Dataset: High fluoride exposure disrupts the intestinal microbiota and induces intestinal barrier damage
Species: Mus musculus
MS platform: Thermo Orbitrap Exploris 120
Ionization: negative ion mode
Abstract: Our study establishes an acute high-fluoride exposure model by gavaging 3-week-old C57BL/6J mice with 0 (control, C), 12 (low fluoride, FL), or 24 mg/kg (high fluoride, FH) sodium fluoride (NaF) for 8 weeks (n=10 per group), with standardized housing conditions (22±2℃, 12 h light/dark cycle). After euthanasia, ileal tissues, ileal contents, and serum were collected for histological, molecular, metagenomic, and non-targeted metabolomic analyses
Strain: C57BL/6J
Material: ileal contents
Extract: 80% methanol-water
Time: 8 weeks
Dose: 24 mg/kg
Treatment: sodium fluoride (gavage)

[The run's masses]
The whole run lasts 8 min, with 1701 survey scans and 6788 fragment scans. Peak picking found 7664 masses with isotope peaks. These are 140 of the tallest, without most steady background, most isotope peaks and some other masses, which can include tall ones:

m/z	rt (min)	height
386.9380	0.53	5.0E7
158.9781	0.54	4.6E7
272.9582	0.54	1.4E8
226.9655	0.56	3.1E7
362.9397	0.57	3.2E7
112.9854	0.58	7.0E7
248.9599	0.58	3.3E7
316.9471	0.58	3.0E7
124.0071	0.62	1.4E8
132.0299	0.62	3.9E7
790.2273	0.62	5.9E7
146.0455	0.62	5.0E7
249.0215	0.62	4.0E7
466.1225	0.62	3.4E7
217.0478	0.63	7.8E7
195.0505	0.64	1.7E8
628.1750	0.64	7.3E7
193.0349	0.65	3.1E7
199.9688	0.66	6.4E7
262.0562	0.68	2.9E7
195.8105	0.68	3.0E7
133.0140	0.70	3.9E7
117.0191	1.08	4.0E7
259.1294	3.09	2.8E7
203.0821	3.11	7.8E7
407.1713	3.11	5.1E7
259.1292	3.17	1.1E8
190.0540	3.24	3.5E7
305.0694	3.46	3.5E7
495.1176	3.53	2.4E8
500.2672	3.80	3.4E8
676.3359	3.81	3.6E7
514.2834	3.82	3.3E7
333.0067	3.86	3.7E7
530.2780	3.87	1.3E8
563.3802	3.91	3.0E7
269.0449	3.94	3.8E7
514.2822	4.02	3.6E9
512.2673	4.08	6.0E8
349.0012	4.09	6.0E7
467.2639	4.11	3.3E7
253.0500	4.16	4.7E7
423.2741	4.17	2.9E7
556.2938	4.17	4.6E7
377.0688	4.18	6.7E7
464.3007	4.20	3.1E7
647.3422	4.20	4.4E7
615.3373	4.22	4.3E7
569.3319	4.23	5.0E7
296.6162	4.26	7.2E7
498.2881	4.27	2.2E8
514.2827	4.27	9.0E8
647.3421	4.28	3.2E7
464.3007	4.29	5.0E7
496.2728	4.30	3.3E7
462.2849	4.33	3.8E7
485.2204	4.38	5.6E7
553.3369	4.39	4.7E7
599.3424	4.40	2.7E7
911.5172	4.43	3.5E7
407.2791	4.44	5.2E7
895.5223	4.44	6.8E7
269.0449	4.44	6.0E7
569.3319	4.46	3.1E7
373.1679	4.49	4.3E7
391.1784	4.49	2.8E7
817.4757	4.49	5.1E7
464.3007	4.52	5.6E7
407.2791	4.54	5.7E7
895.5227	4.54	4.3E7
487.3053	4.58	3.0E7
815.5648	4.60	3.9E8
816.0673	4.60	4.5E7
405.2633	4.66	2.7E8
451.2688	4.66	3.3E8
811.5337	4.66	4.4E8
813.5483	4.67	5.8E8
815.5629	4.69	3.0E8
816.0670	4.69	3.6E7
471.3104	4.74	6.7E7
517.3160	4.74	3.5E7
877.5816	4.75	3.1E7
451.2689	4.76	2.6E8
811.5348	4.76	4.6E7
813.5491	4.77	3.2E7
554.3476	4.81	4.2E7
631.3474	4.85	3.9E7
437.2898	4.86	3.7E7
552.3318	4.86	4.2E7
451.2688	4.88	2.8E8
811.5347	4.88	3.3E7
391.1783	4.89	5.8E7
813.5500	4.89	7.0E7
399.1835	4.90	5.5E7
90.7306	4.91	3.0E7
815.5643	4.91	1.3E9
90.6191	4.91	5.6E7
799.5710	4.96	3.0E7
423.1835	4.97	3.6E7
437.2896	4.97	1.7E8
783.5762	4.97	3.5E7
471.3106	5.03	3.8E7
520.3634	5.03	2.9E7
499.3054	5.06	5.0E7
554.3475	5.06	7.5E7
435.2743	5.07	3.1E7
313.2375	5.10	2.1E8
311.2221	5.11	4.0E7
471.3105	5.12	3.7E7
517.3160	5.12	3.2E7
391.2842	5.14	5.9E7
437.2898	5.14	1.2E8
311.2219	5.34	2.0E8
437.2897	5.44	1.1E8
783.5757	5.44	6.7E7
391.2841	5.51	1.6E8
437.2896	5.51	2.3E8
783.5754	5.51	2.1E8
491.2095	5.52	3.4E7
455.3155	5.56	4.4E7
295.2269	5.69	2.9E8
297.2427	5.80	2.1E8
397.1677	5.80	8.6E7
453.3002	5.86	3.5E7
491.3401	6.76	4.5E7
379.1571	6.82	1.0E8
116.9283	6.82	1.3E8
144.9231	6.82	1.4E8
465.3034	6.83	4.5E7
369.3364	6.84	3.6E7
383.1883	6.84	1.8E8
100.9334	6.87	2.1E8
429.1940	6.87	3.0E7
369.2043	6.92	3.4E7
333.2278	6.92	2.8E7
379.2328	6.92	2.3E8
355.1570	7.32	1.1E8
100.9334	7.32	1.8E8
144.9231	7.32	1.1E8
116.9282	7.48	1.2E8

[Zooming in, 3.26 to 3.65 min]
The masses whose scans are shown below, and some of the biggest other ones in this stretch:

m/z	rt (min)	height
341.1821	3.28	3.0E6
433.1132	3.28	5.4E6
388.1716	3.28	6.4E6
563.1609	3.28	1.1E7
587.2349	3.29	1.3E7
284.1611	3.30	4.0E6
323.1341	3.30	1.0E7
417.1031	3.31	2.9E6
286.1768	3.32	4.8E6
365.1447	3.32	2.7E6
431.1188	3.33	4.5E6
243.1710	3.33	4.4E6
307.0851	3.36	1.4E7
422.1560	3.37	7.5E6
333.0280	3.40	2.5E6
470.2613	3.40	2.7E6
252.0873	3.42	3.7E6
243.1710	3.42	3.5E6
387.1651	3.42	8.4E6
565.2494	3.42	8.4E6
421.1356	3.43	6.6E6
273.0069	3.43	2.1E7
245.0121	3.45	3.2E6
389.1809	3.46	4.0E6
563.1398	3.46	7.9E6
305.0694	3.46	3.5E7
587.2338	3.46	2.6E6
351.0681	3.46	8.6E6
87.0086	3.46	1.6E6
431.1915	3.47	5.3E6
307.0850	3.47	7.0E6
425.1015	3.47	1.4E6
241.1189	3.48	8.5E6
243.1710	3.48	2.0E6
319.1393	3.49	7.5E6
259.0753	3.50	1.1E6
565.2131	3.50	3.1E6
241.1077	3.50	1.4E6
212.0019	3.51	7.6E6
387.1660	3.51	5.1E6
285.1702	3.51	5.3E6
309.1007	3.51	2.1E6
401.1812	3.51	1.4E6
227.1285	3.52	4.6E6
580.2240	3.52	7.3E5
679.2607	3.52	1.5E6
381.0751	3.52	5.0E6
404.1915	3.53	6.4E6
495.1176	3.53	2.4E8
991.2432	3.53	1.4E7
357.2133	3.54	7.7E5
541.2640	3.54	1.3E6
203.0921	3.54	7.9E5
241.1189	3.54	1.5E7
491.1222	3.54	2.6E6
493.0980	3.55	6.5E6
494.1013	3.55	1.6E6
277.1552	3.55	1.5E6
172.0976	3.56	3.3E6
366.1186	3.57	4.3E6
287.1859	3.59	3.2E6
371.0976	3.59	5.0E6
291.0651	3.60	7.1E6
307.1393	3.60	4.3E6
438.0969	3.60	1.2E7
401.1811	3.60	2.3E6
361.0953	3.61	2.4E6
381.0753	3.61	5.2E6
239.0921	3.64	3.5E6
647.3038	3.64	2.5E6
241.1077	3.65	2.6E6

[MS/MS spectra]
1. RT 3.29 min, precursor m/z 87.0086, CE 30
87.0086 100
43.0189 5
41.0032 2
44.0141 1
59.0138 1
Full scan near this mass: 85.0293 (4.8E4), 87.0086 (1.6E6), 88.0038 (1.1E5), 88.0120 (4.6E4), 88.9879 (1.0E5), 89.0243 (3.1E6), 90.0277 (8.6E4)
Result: Ion formula C3H3O3-; adduct and structure open. Possibly formed in the source. Confidence 1.00.
Assigned peaks: 87.0086 C3H3O3- precursor | 59.0138 C2H3O2- (loss of CO) | 43.0189 C2H3O- (loss of CO2) | 41.0032 C2HO- (loss of CH2O2)

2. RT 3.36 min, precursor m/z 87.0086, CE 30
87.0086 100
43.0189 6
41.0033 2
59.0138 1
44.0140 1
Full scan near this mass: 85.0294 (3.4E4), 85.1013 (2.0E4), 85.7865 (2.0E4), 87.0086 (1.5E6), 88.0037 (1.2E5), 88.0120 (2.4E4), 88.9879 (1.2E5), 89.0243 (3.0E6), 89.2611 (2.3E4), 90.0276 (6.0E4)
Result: Ion formula C3H3O3-; adduct and structure open. Confidence 1.00.
Assigned peaks: 87.0086 C3H3O3- precursor | 59.0138 C2H3O2- (loss of CO) | 43.0189 C2H3O- (loss of CO2) | 41.0033 C2HO- (loss of CH2O2)

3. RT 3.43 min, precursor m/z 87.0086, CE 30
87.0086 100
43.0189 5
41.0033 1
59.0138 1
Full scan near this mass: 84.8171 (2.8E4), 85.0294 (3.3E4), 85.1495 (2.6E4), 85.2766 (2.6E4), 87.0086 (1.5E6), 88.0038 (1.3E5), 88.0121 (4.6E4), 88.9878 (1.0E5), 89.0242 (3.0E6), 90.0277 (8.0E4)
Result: Ion formula C3H3O3-; adduct and structure open. Confidence 1.00.
Assigned peaks: 87.0086 C3H3O3- precursor | 59.0138 C2H3O2- (loss of CO) | 43.0189 C2H3O- (loss of CO2) | 41.0033 C2HO- (loss of CH2O2)

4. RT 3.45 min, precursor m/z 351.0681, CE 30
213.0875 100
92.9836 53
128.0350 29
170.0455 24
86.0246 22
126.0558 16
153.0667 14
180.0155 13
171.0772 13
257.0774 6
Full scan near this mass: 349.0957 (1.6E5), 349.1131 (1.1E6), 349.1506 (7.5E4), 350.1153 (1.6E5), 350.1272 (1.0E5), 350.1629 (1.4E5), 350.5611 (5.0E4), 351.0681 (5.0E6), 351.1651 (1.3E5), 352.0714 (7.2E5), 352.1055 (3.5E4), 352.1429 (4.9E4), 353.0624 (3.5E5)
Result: C12H19N2O6S2-; most likely C12H20N2O6S2 as [M-H]-. No structure assigned. Confidence 0.99. Likely class: Carboxylic acids and derivatives.
Assigned peaks: 213.0875 C9H13N2O4- | 180.0155 C5H10NO2S2- | 171.0772 C7H11N2O3- | 170.0455 C7H8NO4- | 153.0667 C7H9N2O2- | 128.0350 C5H6NO3- | 126.0558 C6H8NO2- | 86.0246 C3H4NO2-

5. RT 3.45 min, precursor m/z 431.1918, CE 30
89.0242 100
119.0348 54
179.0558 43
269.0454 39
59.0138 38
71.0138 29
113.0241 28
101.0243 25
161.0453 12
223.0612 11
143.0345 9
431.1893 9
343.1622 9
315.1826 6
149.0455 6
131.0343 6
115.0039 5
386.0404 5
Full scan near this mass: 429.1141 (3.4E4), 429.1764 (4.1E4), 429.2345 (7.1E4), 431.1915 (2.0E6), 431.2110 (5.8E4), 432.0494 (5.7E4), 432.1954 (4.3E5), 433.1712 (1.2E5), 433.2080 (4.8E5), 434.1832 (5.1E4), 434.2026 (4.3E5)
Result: Ion formula C20H31O10-; adduct and structure open. Confidence 0.95.
Possible structures for C19H30O8 [M+HCOO]- (probability): CC(=O)C=CC12OC1(C)CC(OC1OC(CO)C(O)C(O)C1O)CC2(C)C 0.06 | Citroside A, CC(=O)C=C=C1C(C)(C)CC(O)CC1(C)OC1OC(CO)C(O)C(O)C1O 0.06 | not listed 0.88
Assigned peaks: 431.1893 C20H31O10- precursor | 223.0612 C11H11O5- | 179.0558 C6H11O6- | 161.0453 C6H9O5- | 149.0455 C5H9O5- | 143.0345 C6H7O4- | 131.0343 C5H7O4- | 119.0348 C4H7O4- | 115.0039 C4H3O4- | 113.0241 C5H5O3- | 101.0243 C4H5O3- | 89.0242 C3H5O3- | 71.0138 C3H3O2- | 59.0138 C2H3O2-

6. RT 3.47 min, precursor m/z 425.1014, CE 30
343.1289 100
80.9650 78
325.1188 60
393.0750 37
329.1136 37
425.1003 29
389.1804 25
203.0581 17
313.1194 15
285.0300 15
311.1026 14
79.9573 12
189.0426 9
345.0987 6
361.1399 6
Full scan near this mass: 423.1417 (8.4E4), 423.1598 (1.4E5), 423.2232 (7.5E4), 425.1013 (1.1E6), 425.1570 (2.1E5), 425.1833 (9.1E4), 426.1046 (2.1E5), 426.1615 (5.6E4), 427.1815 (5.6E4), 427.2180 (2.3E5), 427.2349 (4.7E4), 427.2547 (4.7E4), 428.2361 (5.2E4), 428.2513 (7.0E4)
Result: C18H21N2O8S-; most likely C18H22N2O8S as [M-H]-. No structure assigned. Confidence 0.95.
Assigned peaks: 425.1003 C18H21N2O8S- precursor | 393.0750 C17H17N2O7S- (loss of CH4O) | 361.1399 C18H21N2O6- (loss of O2S) | 343.1289 C18H19N2O5- (loss of H2O3S) | 329.1136 C17H17N2O5- (loss of CH4O3S) | 325.1188 C18H17N2O4- | 313.1194 C17H17N2O4- | 311.1026 C17H15N2O4- | 285.0300 C11H11NO6S-• | 203.0581 C11H9NO3-• | 80.9650 HO3S-

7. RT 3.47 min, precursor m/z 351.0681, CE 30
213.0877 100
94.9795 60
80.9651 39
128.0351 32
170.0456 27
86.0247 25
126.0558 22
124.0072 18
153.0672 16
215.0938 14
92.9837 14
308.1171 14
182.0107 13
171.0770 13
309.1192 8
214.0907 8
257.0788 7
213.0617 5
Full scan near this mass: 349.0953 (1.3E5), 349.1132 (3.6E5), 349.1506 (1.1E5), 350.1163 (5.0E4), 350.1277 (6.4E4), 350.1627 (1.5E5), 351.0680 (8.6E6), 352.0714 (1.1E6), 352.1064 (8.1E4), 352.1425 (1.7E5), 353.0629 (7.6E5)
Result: C12H19N2O6S2-; most likely C12H20N2O6S2 as [M-H]-. No structure assigned. Confidence 0.94. Likely class: Carboxylic acids and derivatives.
Assigned peaks: 213.0877 C9H13N2O4- | 182.0107 C8H8NS2- | 171.0770 C7H11N2O3- | 170.0456 C7H8NO4- | 153.0672 C7H9N2O2- | 128.0351 C5H6NO3- | 126.0558 C6H8NO2- | 124.0072 C2H6NO3S- | 86.0247 C3H4NO2- | 80.9651 HO3S-

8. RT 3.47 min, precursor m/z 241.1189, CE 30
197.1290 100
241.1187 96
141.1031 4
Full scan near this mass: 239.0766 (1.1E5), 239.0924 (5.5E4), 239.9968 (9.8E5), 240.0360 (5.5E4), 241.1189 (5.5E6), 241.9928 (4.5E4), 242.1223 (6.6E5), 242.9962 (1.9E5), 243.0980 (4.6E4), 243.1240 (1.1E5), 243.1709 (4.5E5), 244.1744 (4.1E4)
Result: Ion formula C11H17N2O4-; adduct and structure open. Confidence 1.00. Likely class: Carboxylic acids and derivatives. Possibly formed in the source.
Assigned peaks: 241.1187 C11H17N2O4- precursor | 197.1290 C10H17N2O2- (loss of CO2) | 141.1031 C7H13N2O-

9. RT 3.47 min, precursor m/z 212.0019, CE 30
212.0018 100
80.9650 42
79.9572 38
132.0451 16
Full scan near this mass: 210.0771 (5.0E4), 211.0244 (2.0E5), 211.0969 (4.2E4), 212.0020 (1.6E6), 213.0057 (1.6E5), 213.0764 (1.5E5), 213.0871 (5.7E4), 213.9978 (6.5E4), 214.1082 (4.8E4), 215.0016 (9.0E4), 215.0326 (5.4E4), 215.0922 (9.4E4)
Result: Ion formula C8H6NO4S-; adduct and structure open. Confidence 1.00. Likely class: Organic sulfuric acids and derivatives.
Assigned peaks: 212.0018 C8H6NO4S- precursor | 132.0451 C8H6NO- (loss of SO3) | 80.9650 HO3S-

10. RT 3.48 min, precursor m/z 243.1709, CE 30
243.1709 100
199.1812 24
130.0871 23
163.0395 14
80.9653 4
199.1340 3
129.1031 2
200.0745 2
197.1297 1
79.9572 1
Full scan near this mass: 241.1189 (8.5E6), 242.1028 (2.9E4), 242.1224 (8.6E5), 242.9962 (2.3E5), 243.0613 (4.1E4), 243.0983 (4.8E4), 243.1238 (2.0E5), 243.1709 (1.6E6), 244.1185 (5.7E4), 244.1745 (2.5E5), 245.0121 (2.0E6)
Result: C12H23N2O3-; most likely C12H24N2O3 as [M-H]-. No structure assigned. Confidence 0.99. Likely class: Carboxylic acids and derivatives.
Possible structures for C12H24N2O3 [M-H]- (probability): H-Leu-Ile-OH, CCC(C)C(NC(=O)C(N)CC(C)C)C(=O)O 0.07 | H-Ile-Leu-OH, CCC(C)C(N)C(=O)NC(CC(C)C)C(=O)O 0.04 | Leucylleucine, CC(C)CC(N)C(=O)NC(CC(C)C)C(=O)O 0.03 | not listed 0.86
Assigned peaks: 243.1709 C12H23N2O3- precursor | 199.1812 C11H23N2O- (loss of CO2) | 199.1340 C11H19O3- (loss of CH4N2) | 197.1297 C10H17N2O2- (loss of C2H6O) | 130.0871 C6H12NO2- | 129.1031 C6H13N2O-

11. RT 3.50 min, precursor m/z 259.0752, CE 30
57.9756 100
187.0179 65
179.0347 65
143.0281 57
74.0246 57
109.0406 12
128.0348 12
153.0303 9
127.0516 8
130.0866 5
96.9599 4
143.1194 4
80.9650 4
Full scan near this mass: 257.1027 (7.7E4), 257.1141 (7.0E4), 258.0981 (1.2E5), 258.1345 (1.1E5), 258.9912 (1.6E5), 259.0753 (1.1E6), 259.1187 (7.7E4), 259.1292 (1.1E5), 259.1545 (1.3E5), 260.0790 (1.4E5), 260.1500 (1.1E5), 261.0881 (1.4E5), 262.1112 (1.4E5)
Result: Best ion formula, uncertain: C10H15N2O4S-. Confidence 0.83.
Assigned peaks: 187.0179 C6H7N2O3S- (loss of C4H8O) | 179.0347 C9H7O4- | 153.0303 C6H5N2O3- | 143.1194 C7H15N2O- | 143.0281 C5H7N2OS- | 130.0866 C6H12NO2- | 128.0348 C5H6NO3- | 127.0516 C5H7N2O2- | 109.0406 C5H5N2O- | 96.9599 HO4S- | 80.9650 HO3S- | 74.0246 C2H4NO2- | 57.9756 CNS-

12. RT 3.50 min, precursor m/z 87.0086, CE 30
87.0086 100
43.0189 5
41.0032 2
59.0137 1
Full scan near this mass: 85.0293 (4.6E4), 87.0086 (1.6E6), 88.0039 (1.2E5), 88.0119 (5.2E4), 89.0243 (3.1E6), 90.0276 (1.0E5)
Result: Ion formula C3H3O3-; adduct and structure open. Confidence 1.00.
Assigned peaks: 87.0086 C3H3O3- precursor | 59.0137 C2H3O2- (loss of CO) | 43.0189 C2H3O- (loss of CO2) | 41.0032 C2HO- (loss of CH2O2)

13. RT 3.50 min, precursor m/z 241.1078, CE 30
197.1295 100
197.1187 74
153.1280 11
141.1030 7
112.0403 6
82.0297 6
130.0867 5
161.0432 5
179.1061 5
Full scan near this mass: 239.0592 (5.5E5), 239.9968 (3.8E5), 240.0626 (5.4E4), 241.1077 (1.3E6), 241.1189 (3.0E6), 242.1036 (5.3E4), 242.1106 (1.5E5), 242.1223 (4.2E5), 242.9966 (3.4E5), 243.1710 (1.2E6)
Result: Ion formula C12H17O5-; adduct and structure open. This scan alone may not settle the call. The spectrum may be mixed.

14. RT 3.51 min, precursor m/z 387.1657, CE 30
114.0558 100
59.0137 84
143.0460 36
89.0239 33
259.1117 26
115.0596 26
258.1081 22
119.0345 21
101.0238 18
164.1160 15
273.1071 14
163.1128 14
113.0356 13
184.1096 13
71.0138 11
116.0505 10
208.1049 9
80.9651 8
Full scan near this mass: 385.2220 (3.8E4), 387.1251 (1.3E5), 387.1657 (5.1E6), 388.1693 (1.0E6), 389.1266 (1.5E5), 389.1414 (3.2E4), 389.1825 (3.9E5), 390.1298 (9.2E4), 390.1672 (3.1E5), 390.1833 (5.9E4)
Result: C18H27O9-; most likely C18H28O9 as [M-H]-. No structure assigned. Some main peaks are unassigned, so the spectrum may be mixed.

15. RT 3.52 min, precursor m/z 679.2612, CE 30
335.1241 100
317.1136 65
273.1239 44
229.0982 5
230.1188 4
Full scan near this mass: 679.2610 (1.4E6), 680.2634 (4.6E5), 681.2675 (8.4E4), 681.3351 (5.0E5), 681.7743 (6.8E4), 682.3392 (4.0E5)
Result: Candidate ion formulas, none certain: C34H39N4O11-, score 0.09.

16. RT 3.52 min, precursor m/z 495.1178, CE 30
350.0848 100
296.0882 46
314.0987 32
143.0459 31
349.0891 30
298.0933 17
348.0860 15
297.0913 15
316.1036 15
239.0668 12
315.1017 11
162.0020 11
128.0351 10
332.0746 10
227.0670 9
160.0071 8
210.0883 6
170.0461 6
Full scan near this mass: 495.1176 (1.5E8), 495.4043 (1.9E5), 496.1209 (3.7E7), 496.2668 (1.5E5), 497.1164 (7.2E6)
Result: Low-mass fragments fit 143.0459 C5H7N2O3-, 128.0351 C5H6NO3-.

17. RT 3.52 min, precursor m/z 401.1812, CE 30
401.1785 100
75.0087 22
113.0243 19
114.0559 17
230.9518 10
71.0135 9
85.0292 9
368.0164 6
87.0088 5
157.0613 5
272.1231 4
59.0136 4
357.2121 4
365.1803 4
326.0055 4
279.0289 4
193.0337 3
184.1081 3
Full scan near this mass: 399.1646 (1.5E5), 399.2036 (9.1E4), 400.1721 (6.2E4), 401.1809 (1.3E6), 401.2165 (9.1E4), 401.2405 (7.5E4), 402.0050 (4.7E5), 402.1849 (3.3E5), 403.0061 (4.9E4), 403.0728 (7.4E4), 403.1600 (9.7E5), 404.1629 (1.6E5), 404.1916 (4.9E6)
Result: C19H29O9-; most likely C19H30O9 as [M-H]-. No structure assigned.

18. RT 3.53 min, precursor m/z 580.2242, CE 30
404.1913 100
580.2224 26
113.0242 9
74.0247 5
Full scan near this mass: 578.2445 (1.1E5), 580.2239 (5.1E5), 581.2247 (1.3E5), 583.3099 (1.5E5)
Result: C28H33F3N3O7-; most likely C26H33N3O5 as [M+CF3COO]-. No structure assigned. This ion alone may not settle the call. Confidence 0.78.
Assigned peaks: 580.2224 C28H33F3N3O7- precursor | 113.0242 C5H5O3- | 74.0247 C2H4NO2-

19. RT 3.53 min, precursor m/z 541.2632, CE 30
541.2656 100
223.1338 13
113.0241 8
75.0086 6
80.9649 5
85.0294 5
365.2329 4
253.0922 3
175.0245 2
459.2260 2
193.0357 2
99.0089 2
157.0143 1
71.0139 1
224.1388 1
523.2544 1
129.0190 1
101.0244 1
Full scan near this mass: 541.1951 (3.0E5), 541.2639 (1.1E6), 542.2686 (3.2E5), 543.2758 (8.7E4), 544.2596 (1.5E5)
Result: Ion formula C27H41O11-; adduct and structure open. This scan alone may not settle the call. Confidence 0.90.
Assigned peaks: 541.2656 C27H41O11- precursor | 523.2544 C27H39O10- (loss of H2O) | 365.2329 C21H33O5- | 253.0922 C9H17O8- | 223.1338 C13H19O3- | 193.0357 C6H9O7- | 175.0245 C6H7O6- | 157.0143 C6H5O5- | 129.0190 C5H5O4- | 113.0241 C5H5O3- | 101.0244 C4H5O3- | 99.0089 C4H3O3- | 85.0294 C4H5O2- | 75.0086 C2H3O3- | 71.0139 C3H3O2-

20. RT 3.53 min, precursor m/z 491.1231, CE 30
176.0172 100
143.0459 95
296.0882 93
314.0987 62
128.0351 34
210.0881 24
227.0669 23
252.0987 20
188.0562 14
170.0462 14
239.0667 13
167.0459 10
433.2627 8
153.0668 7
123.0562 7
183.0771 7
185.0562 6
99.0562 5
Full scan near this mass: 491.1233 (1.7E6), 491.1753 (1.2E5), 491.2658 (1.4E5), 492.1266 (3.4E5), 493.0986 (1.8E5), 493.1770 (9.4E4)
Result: Low-mass fragments fit 153.0668 C7H9N2O2-, 143.0459 C5H7N2O3-, 128.0351 C5H6NO3-, 123.0562 C6H7N2O-, 99.0562 C4H7N2O-. Candidate ion formulas, none certain: C21H23N4O8S-, score 0.26.

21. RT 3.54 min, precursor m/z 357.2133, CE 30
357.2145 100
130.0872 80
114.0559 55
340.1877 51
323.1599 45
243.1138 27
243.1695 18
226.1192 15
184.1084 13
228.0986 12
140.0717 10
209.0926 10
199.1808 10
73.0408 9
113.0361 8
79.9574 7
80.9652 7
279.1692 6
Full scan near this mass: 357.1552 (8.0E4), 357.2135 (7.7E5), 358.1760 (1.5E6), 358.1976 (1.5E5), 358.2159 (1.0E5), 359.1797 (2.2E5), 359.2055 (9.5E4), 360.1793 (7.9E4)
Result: Ion formula C16H29N4O5-; adduct and structure open. Confidence 1.00. Likely class: Polypeptides.
Assigned peaks: 357.2145 C16H29N4O5- precursor | 340.1877 C16H26N3O5- (loss of NH3) | 243.1138 C14H15N2O2- | 228.0986 C9H14N3O4- | 226.1192 C10H16N3O3- | 209.0926 C10H13N2O3- | 199.1808 C11H23N2O- | 184.1084 C8H14N3O2- | 140.0717 C7H10NO2- | 130.0872 C6H12NO2- | 114.0559 C5H8NO2- | 113.0361 C4H5N2O2- | 73.0408 C2H5N2O-

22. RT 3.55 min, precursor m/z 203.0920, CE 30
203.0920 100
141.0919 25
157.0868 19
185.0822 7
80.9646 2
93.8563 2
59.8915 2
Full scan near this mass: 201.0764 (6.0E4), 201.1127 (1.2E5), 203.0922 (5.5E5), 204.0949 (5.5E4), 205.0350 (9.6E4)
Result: Ion formula C9H15O5-; adduct and structure open. Confidence 1.00.
Assigned peaks: 203.0920 C9H15O5- precursor | 185.0822 C9H13O4- (loss of H2O) | 157.0868 C8H13O3- (loss of CH2O2) | 141.0919 C8H13O2- (loss of CH2O3)

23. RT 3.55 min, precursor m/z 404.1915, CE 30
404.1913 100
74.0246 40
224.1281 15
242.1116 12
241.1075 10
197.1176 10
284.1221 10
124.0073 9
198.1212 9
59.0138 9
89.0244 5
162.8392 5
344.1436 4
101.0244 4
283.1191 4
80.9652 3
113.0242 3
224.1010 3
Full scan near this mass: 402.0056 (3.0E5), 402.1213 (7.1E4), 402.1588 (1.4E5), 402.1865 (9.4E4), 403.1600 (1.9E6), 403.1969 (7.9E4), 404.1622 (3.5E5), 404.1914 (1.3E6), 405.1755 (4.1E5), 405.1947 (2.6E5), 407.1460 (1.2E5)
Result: Best ion formula, uncertain: C18H30NO9-. Confidence 0.67.
Assigned peaks: 404.1913 C18H30NO9- precursor | 283.1191 C14H19O6- | 241.1075 C12H17O5- | 224.1281 C12H18NO3- | 197.1176 C11H17O3- | 113.0242 C5H5O3- | 101.0244 C4H5O3- | 89.0244 C3H5O3- | 74.0246 C2H4NO2- | 59.0138 C2H3O2-

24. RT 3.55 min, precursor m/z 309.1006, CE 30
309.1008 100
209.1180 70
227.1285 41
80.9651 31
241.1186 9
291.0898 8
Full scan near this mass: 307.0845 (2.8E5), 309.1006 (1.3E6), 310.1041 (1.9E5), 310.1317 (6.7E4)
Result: Ion formula C12H21O7S-; adduct and structure open. Confidence 1.00.
Assigned peaks: 309.1008 C12H21O7S- precursor | 291.0898 C12H19O6S- (loss of H2O) | 227.1285 C12H19O4- (loss of H2O3S) | 209.1180 C12H17O3- | 80.9651 HO3S-

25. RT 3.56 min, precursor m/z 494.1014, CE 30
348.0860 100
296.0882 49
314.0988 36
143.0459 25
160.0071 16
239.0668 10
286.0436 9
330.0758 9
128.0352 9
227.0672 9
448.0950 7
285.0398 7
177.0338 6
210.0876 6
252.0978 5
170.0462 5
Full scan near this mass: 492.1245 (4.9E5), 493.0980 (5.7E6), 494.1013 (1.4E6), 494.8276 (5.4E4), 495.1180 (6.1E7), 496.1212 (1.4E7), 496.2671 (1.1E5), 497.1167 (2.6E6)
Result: Low-mass fragments fit 143.0459 C5H7N2O3-, 128.0352 C5H6NO3-.

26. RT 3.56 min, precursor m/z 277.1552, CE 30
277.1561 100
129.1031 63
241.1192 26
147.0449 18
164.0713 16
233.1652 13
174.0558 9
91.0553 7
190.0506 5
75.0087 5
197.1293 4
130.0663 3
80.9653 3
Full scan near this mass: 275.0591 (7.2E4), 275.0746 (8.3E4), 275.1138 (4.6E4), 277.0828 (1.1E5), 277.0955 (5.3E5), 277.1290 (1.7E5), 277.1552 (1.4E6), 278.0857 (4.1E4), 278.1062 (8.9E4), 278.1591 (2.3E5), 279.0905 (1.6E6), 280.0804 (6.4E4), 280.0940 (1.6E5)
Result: C15H21N2O3-; most likely C15H22N2O3 as [M-H]-. No structure assigned. Confidence 0.98. Likely class: Carboxylic acids and derivatives.
Possible structures for C15H22N2O3 [M-H]- (probability): H-Leu-Phe-OH, CC(C)CC(N)C(=O)NC(Cc1ccccc1)C(=O)O 0.08 | H-Ile-Phe, CCC(C)C(N)C(=O)NC(Cc1ccccc1)C(=O)O 0.04 | not listed 0.88
Assigned peaks: 277.1561 C15H21N2O3- precursor | 233.1652 C14H21N2O- (loss of CO2) | 197.1293 C10H17N2O2- (loss of C5H4O) | 190.0506 C10H8NO3- (loss of C5H13N) | 174.0558 C10H8NO2- | 164.0713 C9H10NO2- | 147.0449 C9H7O2- | 130.0663 C9H8N- | 129.1031 C6H13N2O- | 91.0553 C7H7- | 75.0087 C2H3O3-

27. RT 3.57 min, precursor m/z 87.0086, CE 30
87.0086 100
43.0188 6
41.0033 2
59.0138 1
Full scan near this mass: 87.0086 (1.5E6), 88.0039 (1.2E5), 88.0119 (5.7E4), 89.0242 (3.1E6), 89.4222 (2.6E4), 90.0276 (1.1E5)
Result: Ion formula C3H3O3-; adduct and structure open. Confidence 1.00.
Assigned peaks: 87.0086 C3H3O3- precursor | 59.0138 C2H3O2- (loss of CO) | 43.0188 C2H3O- (loss of CO2) | 41.0033 C2HO- (loss of CH2O2)

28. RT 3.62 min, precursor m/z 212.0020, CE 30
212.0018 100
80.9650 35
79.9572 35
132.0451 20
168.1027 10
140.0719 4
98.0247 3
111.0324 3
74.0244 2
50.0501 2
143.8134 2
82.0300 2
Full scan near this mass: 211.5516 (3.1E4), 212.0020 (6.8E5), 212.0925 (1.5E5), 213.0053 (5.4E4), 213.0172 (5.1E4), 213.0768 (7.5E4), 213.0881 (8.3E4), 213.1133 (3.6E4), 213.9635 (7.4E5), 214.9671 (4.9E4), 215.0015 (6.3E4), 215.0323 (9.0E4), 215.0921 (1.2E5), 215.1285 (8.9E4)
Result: [M-H]- of C8H7NO4S; best candidate, uncertain: Indoxyl sulfate, O=S(=O)(O)Oc1c[nH]c2ccccc12. Confidence 0.63. Likely class: Organic sulfuric acids and derivatives.
Possible structures for C8H7NO4S [M-H]- (probability): Indoxyl sulfate, O=S(=O)(O)Oc1c[nH]c2ccccc12 0.63 | O=S(=O)(O)Oc1ccc2[nH]ccc2c1 (in silico) 0.03 | not listed 0.34
Assigned peaks: 212.0018 C8H6NO4S- precursor | 132.0451 C8H6NO- (loss of SO3) | 98.0247 C4H4NO2- | 82.0300 C4H4NO- | 80.9650 HO3S-

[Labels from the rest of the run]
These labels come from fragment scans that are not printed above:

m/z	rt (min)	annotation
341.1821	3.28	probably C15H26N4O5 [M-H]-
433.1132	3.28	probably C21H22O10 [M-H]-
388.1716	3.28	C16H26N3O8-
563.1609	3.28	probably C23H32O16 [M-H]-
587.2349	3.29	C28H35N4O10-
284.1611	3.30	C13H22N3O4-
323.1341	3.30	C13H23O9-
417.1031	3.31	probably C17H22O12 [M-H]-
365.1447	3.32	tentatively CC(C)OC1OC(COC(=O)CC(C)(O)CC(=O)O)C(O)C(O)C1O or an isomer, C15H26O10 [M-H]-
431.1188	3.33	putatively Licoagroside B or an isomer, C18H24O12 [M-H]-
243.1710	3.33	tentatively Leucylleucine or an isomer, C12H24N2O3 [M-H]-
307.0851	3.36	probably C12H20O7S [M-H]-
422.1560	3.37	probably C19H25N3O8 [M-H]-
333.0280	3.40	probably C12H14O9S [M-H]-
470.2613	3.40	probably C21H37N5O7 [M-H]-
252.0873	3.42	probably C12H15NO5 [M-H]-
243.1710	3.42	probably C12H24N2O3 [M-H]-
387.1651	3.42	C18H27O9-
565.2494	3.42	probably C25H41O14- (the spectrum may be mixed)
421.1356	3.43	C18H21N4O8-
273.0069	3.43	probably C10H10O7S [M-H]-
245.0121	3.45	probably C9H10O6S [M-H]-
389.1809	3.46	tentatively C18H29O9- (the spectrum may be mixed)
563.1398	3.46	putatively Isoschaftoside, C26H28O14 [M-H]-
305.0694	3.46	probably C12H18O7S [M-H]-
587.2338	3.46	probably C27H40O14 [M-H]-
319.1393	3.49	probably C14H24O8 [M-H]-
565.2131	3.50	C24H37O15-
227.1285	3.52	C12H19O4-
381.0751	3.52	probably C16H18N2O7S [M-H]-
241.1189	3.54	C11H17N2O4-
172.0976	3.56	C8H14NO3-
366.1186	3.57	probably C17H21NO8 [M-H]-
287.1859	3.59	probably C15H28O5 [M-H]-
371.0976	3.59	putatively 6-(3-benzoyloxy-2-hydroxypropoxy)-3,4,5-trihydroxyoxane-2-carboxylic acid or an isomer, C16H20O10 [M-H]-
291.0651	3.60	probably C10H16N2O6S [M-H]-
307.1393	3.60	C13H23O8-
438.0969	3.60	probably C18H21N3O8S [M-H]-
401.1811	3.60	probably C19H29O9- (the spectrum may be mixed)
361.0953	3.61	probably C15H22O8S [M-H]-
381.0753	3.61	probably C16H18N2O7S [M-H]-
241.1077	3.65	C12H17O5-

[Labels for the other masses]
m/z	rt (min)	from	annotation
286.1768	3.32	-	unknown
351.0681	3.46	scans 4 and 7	probably C12H20N2O6S2 [M-H]-
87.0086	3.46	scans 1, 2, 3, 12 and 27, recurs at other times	C3H3O3- (perhaps background, or a peak's tail)
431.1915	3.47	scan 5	C20H31O10-
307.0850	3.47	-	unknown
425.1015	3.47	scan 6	probably C18H22N2O8S [M-H]-
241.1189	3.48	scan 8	C11H17N2O4-
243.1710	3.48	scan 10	probably C12H24N2O3 [M-H]-
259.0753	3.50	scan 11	tentatively C10H15N2O4S-
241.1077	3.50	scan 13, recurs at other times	probably C12H17O5- (the spectrum may be mixed) (perhaps background, or a peak's tail)
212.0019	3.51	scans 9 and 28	tentatively Indoxyl sulfate, C8H7NO4S [M-H]-
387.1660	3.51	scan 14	probably C18H28O9 [M-H]- (the spectrum may be mixed)
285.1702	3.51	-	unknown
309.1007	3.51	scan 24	C12H21O7S-
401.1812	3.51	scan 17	probably C19H30O9 [M-H]-
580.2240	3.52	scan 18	probably C26H33N3O5 [M+CF3COO]-
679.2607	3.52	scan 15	unknown
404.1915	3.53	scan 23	tentatively C18H30NO9-
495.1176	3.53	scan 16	unknown
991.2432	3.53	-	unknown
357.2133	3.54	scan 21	C16H29N4O5-
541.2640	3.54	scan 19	probably C27H41O11-
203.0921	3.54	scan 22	C9H15O5-
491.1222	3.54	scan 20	unknown
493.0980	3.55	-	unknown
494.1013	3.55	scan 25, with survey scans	probably an isotope peak of 493.0980
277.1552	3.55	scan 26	probably C15H22N2O3 [M-H]-
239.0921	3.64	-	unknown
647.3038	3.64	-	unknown